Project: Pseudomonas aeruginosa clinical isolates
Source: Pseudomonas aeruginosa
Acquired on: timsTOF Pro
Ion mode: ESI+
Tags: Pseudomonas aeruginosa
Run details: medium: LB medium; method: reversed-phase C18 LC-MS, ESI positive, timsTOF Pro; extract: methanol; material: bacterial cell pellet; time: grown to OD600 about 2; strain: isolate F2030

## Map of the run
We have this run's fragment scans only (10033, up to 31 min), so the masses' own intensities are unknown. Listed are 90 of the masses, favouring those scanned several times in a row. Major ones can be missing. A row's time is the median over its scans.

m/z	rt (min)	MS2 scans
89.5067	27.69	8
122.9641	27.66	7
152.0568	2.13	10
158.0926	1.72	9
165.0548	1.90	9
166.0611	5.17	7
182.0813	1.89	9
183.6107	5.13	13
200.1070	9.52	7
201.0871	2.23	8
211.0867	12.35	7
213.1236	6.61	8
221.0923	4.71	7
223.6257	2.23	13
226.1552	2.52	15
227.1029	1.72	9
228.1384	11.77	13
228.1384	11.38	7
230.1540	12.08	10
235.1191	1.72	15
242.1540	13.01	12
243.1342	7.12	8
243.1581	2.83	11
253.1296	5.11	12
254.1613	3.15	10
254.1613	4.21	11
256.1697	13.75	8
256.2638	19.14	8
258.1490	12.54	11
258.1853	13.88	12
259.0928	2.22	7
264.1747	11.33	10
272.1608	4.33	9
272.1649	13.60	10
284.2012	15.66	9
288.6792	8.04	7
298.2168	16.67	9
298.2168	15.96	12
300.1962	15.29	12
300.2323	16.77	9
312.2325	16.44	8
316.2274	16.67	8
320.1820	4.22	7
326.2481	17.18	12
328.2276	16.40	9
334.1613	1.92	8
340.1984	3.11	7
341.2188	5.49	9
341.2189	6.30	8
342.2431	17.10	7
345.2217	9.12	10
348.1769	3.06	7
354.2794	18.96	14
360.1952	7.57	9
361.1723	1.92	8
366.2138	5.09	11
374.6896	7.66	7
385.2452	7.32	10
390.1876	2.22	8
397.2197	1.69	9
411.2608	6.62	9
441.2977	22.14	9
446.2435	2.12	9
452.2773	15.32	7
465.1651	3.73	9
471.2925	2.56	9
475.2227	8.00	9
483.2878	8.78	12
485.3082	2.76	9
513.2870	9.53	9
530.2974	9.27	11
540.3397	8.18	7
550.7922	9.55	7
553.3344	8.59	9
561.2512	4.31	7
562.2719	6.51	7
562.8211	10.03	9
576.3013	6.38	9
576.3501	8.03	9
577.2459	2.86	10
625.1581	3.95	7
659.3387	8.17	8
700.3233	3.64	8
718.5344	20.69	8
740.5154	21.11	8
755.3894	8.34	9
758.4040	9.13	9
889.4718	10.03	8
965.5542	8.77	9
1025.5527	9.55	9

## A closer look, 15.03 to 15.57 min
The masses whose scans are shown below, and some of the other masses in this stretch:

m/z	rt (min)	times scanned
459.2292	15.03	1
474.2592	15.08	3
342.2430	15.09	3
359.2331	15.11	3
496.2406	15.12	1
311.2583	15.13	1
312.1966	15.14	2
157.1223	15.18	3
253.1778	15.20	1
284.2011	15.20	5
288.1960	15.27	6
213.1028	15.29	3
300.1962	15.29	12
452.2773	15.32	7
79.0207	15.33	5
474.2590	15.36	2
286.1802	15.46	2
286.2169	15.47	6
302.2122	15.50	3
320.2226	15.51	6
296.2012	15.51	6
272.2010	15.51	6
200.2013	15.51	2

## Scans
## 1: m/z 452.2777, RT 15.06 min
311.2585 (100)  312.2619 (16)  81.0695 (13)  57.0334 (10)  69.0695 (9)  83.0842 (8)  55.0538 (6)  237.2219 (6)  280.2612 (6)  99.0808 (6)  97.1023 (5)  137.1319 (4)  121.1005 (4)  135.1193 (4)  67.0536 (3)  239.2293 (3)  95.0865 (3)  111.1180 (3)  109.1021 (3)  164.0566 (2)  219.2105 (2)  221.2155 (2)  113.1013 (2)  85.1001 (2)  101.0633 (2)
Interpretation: Lipid: LPE 16:1 (C21H42NO7P, [M+H]+).
Fragment ions:
55.0538 C4H7+
57.0334 C3H5O+
69.0695 C5H9+
81.0695 C6H9+
99.0808 C6H11O+
121.1005 C9H13+
137.1319 C10H17+
237.2219 C16H29O+
311.2585 C19H35O3+

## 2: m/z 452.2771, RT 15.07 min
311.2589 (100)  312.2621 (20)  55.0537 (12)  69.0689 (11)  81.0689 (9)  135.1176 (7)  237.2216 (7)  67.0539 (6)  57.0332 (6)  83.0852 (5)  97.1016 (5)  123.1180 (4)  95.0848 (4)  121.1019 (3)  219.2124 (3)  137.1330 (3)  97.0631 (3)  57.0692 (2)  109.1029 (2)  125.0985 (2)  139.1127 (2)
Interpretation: lysophosphatidylethanolamine; LPE 16:1; C21H42NO7P; [M+H]+.
Fragment ions:
55.0537 C4H7+
57.0332 C3H5O+
67.0539 C5H7+
81.0689 C6H9+
83.0852 C6H11+
97.1016 C7H13+
135.1176 C10H15+
237.2216 C16H29O+
311.2589 C19H35O3+

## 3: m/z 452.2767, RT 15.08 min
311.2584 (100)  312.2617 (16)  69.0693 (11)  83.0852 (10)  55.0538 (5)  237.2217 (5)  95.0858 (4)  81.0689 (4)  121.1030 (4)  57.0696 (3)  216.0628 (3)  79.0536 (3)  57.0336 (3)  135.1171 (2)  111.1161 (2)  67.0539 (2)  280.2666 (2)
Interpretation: LPE 16:1, C21H42NO7P, [M+H]+; lysophosphatidylethanolamine by its class-specific fragments. Double-bond position and branching are not determined.
Fragment ions:
55.0538 C4H7+
69.0693 C5H9+
83.0852 C6H11+
95.0858 C7H11+
237.2217 C16H29O+
311.2584 C19H35O3+

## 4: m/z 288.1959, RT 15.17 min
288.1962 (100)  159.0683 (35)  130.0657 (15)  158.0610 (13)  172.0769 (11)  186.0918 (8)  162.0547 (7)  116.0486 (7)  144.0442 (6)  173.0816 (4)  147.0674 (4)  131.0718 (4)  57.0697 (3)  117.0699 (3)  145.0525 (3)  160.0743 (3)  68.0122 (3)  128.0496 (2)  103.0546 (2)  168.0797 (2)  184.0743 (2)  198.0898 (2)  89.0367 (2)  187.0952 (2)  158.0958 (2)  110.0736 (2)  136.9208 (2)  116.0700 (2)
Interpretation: Ion formula C18H26NO2+; adduct and structure open. Estimated probability 1.00. Likely class: Quinolines and derivatives.
Fragment ions:
57.0697 C4H9+
68.0122 C3H2NO+
103.0546 C8H7+
116.0486 C8H6N+
116.0700 C5H10NO2+
117.0699 C9H9+
128.0496 C9H6N+
130.0657 C9H8N+
144.0442 C9H6NO+
147.0674 C9H9NO+•
158.0610 C10H8NO+
158.0958 C11H12N+
159.0683 C10H9NO+•
162.0547 C9H8NO2+
186.0918 C12H12NO+
288.1962 C18H26NO2+ (precursor)

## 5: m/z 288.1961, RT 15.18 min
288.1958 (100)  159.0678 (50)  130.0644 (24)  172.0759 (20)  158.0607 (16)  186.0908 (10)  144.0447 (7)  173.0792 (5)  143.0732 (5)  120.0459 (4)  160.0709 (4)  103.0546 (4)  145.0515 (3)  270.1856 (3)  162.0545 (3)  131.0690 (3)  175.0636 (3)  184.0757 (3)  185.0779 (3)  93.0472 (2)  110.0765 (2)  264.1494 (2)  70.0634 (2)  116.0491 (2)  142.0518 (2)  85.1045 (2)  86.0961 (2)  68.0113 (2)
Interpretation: Ion formula C18H26NO2+; adduct and structure open. Estimated probability 1.00. Likely class: Quinolines and derivatives.
Fragment ions:
86.0961 C5H12N+
103.0546 C8H7+
116.0491 C8H6N+
130.0644 C9H8N+
144.0447 C9H6NO+
158.0607 C10H8NO+
159.0678 C10H9NO+•
162.0545 C9H8NO2+
172.0759 C11H10NO+
186.0908 C12H12NO+
270.1856 C18H24NO+ loss of H2O
288.1958 C18H26NO2+ (precursor)

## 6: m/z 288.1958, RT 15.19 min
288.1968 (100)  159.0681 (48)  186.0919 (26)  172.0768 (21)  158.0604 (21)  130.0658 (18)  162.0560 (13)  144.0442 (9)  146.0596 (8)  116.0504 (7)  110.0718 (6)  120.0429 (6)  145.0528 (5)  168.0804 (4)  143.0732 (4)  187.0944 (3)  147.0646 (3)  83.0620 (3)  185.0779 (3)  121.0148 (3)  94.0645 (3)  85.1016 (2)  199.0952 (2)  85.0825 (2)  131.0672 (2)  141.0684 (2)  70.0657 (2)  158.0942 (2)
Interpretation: Ion formula C18H26NO2+; adduct and structure open. Estimated probability 1.00. Likely class: Quinolines and derivatives.
Fragment ions:
70.0657 C4H8N+
85.1016 C6H13+
94.0645 C6H8N+
116.0504 C8H6N+
130.0658 C9H8N+
144.0442 C9H6NO+
146.0596 C9H8NO+
158.0604 C10H8NO+
159.0681 C10H9NO+•
162.0560 C9H8NO2+
186.0919 C12H12NO+
288.1968 C18H26NO2+ (precursor)

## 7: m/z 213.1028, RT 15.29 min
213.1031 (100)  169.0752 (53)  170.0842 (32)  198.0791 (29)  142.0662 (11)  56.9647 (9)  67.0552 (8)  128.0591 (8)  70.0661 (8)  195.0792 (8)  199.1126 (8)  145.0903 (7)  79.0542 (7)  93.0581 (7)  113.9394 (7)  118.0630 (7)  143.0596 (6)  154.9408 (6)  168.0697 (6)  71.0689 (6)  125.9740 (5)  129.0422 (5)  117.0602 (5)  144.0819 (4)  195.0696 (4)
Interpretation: Ion C13H13N2O+, likely [M+H]+ of C13H12N2O; structure open. Estimated probability 0.89.
Candidates for C13H12N2O [M+H]+, with the chance of each:
Harmine, COc1ccc2c(c1)[nH]c1c(C)nccc12: 0.35
6-Methoxyharman, COc1ccc2[nH]c3c(C)nccc3c2c1: 0.10
something else: 0.55
Fragment ions:
67.0552 C5H7+
70.0661 C4H8N+
79.0542 C6H7+
93.0581 C6H7N+•
142.0662 C10H8N+ loss of C3H5NO
143.0596 C9H7N2+ loss of C4H6O
169.0752 C11H9N2+ loss of C2H4O
170.0842 C11H10N2+•
198.0791 C12H10N2O+•
213.1031 C13H13N2O+ (precursor)

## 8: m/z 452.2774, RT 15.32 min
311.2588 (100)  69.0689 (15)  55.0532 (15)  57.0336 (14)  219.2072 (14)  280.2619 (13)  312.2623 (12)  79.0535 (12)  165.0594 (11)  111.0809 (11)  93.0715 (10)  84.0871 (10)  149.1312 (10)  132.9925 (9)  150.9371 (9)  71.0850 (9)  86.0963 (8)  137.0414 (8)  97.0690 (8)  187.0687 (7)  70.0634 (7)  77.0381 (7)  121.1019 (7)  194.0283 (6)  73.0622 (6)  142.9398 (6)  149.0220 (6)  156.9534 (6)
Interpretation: [M+H]+ of LPE 16:1, C21H42NO7P (rule-based lipid annotation).
Fragment ions:
57.0336 C3H5O+
71.0850 C5H11+
77.0381 C6H5+
79.0535 C6H7+
111.0809 C7H11O+
121.1019 C9H13+
156.9534 CH2O7P+
311.2588 C19H35O3+

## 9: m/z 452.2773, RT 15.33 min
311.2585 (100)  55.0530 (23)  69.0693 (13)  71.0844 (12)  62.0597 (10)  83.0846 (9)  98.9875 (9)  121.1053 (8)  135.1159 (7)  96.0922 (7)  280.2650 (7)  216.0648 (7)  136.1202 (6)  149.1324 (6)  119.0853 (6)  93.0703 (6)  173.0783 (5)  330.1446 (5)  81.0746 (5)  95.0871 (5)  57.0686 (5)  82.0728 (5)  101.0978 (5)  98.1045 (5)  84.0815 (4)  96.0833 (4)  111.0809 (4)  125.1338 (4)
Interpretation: Lipid: LPE 16:1 (C21H42NO7P, [M+H]+).
Fragment ions:
62.0597 C2H8NO+
69.0693 C5H9+
83.0846 C6H11+
84.0815 C5H10N+
93.0703 C7H9+
111.0809 C7H11O+
119.0853 C9H11+
135.1159 C10H15+
149.1324 C11H17+
311.2585 C19H35O3+

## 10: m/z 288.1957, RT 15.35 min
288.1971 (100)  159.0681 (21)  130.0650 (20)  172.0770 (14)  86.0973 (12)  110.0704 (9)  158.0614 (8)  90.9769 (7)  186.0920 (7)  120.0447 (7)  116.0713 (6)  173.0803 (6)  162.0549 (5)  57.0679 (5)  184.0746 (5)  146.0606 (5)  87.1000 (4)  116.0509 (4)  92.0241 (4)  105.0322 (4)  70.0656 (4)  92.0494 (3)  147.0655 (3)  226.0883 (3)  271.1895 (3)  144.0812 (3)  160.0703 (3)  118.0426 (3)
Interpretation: Ion formula C18H26NO2+; adduct and structure open.

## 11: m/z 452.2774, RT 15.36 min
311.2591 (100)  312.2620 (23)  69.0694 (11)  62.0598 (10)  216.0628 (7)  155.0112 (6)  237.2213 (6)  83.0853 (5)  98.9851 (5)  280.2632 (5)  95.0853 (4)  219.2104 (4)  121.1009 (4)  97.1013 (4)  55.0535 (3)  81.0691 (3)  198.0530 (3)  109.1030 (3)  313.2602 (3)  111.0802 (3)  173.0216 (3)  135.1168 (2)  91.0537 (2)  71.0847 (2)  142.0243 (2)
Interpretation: lysophosphatidylethanolamine; LPE 16:1; C21H42NO7P; [M+H]+.
Fragment ions:
62.0598 C2H8NO+
69.0694 C5H9+
83.0853 C6H11+
95.0853 C7H11+
98.9851 H4O4P+
155.0112 C3H8O5P+
216.0628 C5H15NO6P+
219.2104 C16H27+
237.2213 C16H29O+
280.2632 C18H34NO+
311.2591 C19H35O3+

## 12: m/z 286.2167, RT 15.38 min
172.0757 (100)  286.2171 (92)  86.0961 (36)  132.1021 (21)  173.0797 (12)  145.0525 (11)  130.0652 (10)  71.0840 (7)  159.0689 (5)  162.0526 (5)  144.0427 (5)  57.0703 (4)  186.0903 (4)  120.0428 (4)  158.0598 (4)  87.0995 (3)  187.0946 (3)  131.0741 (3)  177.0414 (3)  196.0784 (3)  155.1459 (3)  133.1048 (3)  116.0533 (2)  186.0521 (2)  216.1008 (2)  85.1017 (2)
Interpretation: Ion C19H28NO+, likely [M+H]+ of C19H27NO; structure open. Estimated probability 0.89. Likely class: Quinolines and derivatives.
Fragment ions:
57.0703 C4H9+
86.0961 C5H12N+
130.0652 C9H8N+
145.0525 C9H7NO+•
172.0757 C11H10NO+
286.2171 C19H28NO+ (precursor)

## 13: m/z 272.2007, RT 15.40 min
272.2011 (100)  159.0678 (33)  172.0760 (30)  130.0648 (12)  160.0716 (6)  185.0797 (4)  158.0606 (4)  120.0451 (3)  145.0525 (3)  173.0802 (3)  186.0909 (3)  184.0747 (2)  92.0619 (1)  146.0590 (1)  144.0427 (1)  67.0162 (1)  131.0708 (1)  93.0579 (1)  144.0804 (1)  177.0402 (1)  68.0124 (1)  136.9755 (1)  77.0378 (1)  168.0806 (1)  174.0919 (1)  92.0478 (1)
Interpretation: [M+H]+ of C18H25NO; best candidate, uncertain: 2-Nonylquinolin-4(1h)-One, CCCCCCCCCc1cc(=O)c2ccccc2[nH]1. Estimated probability 0.54. Likely class: Quinolines and derivatives.
Candidates for C18H25NO [M+H]+, with the chance of each:
2-Nonylquinolin-4(1h)-One, CCCCCCCCCc1cc(=O)c2ccccc2[nH]1: 0.54
3-methyl-2-octyl-1H-quinolin-4-one, CCCCCCCCc1[nH]c2ccccc2c(=O)c1C: 0.04
something else: 0.42
Fragment ions:
120.0451 C7H6NO+
130.0648 C9H8N+
158.0606 C10H8NO+
159.0678 C10H9NO+•
172.0760 C11H10NO+
186.0909 C12H12NO+ loss of C6H14
272.2011 C18H26NO+ (precursor)

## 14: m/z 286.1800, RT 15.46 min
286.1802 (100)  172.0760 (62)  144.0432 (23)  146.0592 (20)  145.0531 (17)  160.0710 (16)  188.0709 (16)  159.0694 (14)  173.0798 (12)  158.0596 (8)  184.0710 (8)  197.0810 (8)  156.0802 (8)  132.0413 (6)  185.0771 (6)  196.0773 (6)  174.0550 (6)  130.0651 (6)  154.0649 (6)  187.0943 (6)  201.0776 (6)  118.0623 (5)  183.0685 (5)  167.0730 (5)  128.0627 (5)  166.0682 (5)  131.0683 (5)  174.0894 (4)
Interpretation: Ion C18H24NO2+, likely [M+H]+ of C18H23NO2; structure open. Estimated probability 0.94.
Candidates for C18H23NO2 [M+H]+, with the chance of each:
CCCCCC=CCc1c(C)c(O)c2ccccc2[n+]1[O-]: 0.31
something else: 0.69
Fragment ions:
130.0651 C9H8N+
145.0531 C9H7NO+•
146.0592 C9H8NO+
154.0649 C11H8N+
156.0802 C11H10N+
158.0596 C10H8NO+
172.0760 C11H10NO+
174.0550 C10H8NO2+
188.0709 C11H10NO2+ loss of C7H14
286.1802 C18H24NO2+ (precursor)

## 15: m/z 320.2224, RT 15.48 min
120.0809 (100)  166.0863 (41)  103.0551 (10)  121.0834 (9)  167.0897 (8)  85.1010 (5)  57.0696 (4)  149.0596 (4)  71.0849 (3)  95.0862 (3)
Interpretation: Neutral formula C19H29NO3 ([M+H]+); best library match Phe-C10:0, SMILES CCCCCCCCCC(=O)NC(Cc1ccccc1)C(=O)O.
Fragment ions:
57.0696 C4H9+ (piece *CCCC)
71.0849 C5H11+ (piece *CCCCC)
85.1010 C6H13+
95.0862 C7H11+
103.0551 C8H7+
120.0809 C8H10N+ phenylalanine immonium
149.0596 C9H9O2+ (piece *C(Cc1ccccc1)C(=O)O)
166.0863 C9H12NO2+ (piece *NC(Cc1ccccc1)C(=O)O)

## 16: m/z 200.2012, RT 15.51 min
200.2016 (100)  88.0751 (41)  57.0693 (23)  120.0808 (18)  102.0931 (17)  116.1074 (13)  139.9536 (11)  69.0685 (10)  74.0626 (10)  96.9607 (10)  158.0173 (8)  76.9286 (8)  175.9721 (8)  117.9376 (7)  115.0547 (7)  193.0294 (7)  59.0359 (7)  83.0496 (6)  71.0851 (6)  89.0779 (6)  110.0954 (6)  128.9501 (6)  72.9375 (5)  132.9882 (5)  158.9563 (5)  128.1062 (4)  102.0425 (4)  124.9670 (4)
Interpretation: Ion C12H26NO+, likely [M+H]+ of C12H25NO; structure open.

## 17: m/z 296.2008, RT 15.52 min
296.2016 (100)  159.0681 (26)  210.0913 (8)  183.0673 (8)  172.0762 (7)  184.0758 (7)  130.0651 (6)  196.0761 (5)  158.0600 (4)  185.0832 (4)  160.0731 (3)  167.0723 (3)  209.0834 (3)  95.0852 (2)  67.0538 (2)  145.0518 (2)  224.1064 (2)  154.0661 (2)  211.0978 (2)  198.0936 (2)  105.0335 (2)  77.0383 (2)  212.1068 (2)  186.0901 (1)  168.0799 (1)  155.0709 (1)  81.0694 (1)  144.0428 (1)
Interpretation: Tentative composition C20H26NO+. Estimated probability 0.81. Likely class: Quinolines and derivatives.
Fragment ions:
67.0538 C5H7+
77.0383 C6H5+
81.0694 C6H9+
95.0852 C7H11+
105.0335 C7H5O+
130.0651 C9H8N+
154.0661 C11H8N+
158.0600 C10H8NO+
159.0681 C10H9NO+•
167.0723 C12H9N+•
168.0799 C12H10N+
172.0762 C11H10NO+
183.0673 C12H9NO+•
184.0758 C12H10NO+
185.0832 C12H11NO+•
196.0761 C13H10NO+
210.0913 C14H12NO+ loss of C6H14
212.1068 C14H14NO+ loss of C6H12
224.1064 C15H14NO+ loss of C5H12
296.2016 C20H26NO+ (precursor)

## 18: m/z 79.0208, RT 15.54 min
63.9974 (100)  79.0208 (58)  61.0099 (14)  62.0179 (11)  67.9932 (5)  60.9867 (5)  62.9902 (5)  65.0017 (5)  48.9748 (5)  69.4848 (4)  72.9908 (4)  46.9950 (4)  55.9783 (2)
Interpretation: [M+H]+ of C2H6OS, probably Dimethyl sulfoxide, C[S+](C)[O-]. Estimated probability 0.78.
Candidates for C2H6OS [M+H]+, with the chance of each:
Dimethyl sulfoxide, C[S+](C)[O-]: 0.78
something else: 0.22
Fragment ions:
48.9748 HOS+ loss of C2H6
61.0099 C2H5S+ loss of H2O
62.9902 CH3OS+ loss of CH4
79.0208 C2H7OS+ (precursor)

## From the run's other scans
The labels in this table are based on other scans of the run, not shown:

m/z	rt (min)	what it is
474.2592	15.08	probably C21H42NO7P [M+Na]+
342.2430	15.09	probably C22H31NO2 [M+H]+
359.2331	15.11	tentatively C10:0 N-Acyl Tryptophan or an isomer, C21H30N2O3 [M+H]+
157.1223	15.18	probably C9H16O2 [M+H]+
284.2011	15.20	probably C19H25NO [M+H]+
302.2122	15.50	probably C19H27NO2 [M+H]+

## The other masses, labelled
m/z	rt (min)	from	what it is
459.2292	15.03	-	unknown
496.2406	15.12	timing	probably [M+2Na-H]+ of the molecule that gives 474.2592 (C21H42NO7P)
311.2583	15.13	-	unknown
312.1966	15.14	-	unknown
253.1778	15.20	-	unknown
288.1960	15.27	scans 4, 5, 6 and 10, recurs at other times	C18H26NO2+ (perhaps background, or a peak's tail)
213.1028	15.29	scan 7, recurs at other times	probably C13H12N2O [M+H]+ (perhaps background, or a peak's tail)
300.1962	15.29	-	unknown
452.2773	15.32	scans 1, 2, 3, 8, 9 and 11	LPE 16:1, C21H42NO7P [M+H]+
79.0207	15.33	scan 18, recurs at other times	likely Dimethyl sulfoxide, C2H6OS [M+H]+, usually a lab contaminant (perhaps background, or a peak's tail)
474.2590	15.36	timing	probably [M+Na]+ of the molecule that gives 452.2773 (LPE 16:1)
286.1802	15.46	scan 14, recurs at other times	probably C18H23NO2 [M+H]+ (perhaps background, or a peak's tail)
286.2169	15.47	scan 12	probably C19H27NO [M+H]+
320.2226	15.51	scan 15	putatively Phe-C10:0, C19H29NO3 [M+H]+
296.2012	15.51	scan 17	tentatively C20H26NO+
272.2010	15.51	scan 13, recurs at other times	tentatively 2-Nonylquinolin-4(1h)-One, C18H25NO [M+H]+ (perhaps background, or a peak's tail)
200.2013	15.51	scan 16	probably C12H25NO [M+H]+

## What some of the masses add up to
- At 15.08 min, 2 masses probably come from one molecule, C21H42NO7P: 474.2592 [M+Na]+ and 496.2406 [M+2Na-H]+.
- At 15.32 min, 2 masses probably come from one molecule, LPE 16:1 (C21H42NO7P): 452.2773 [M+H]+ and 474.2590 [M+Na]+.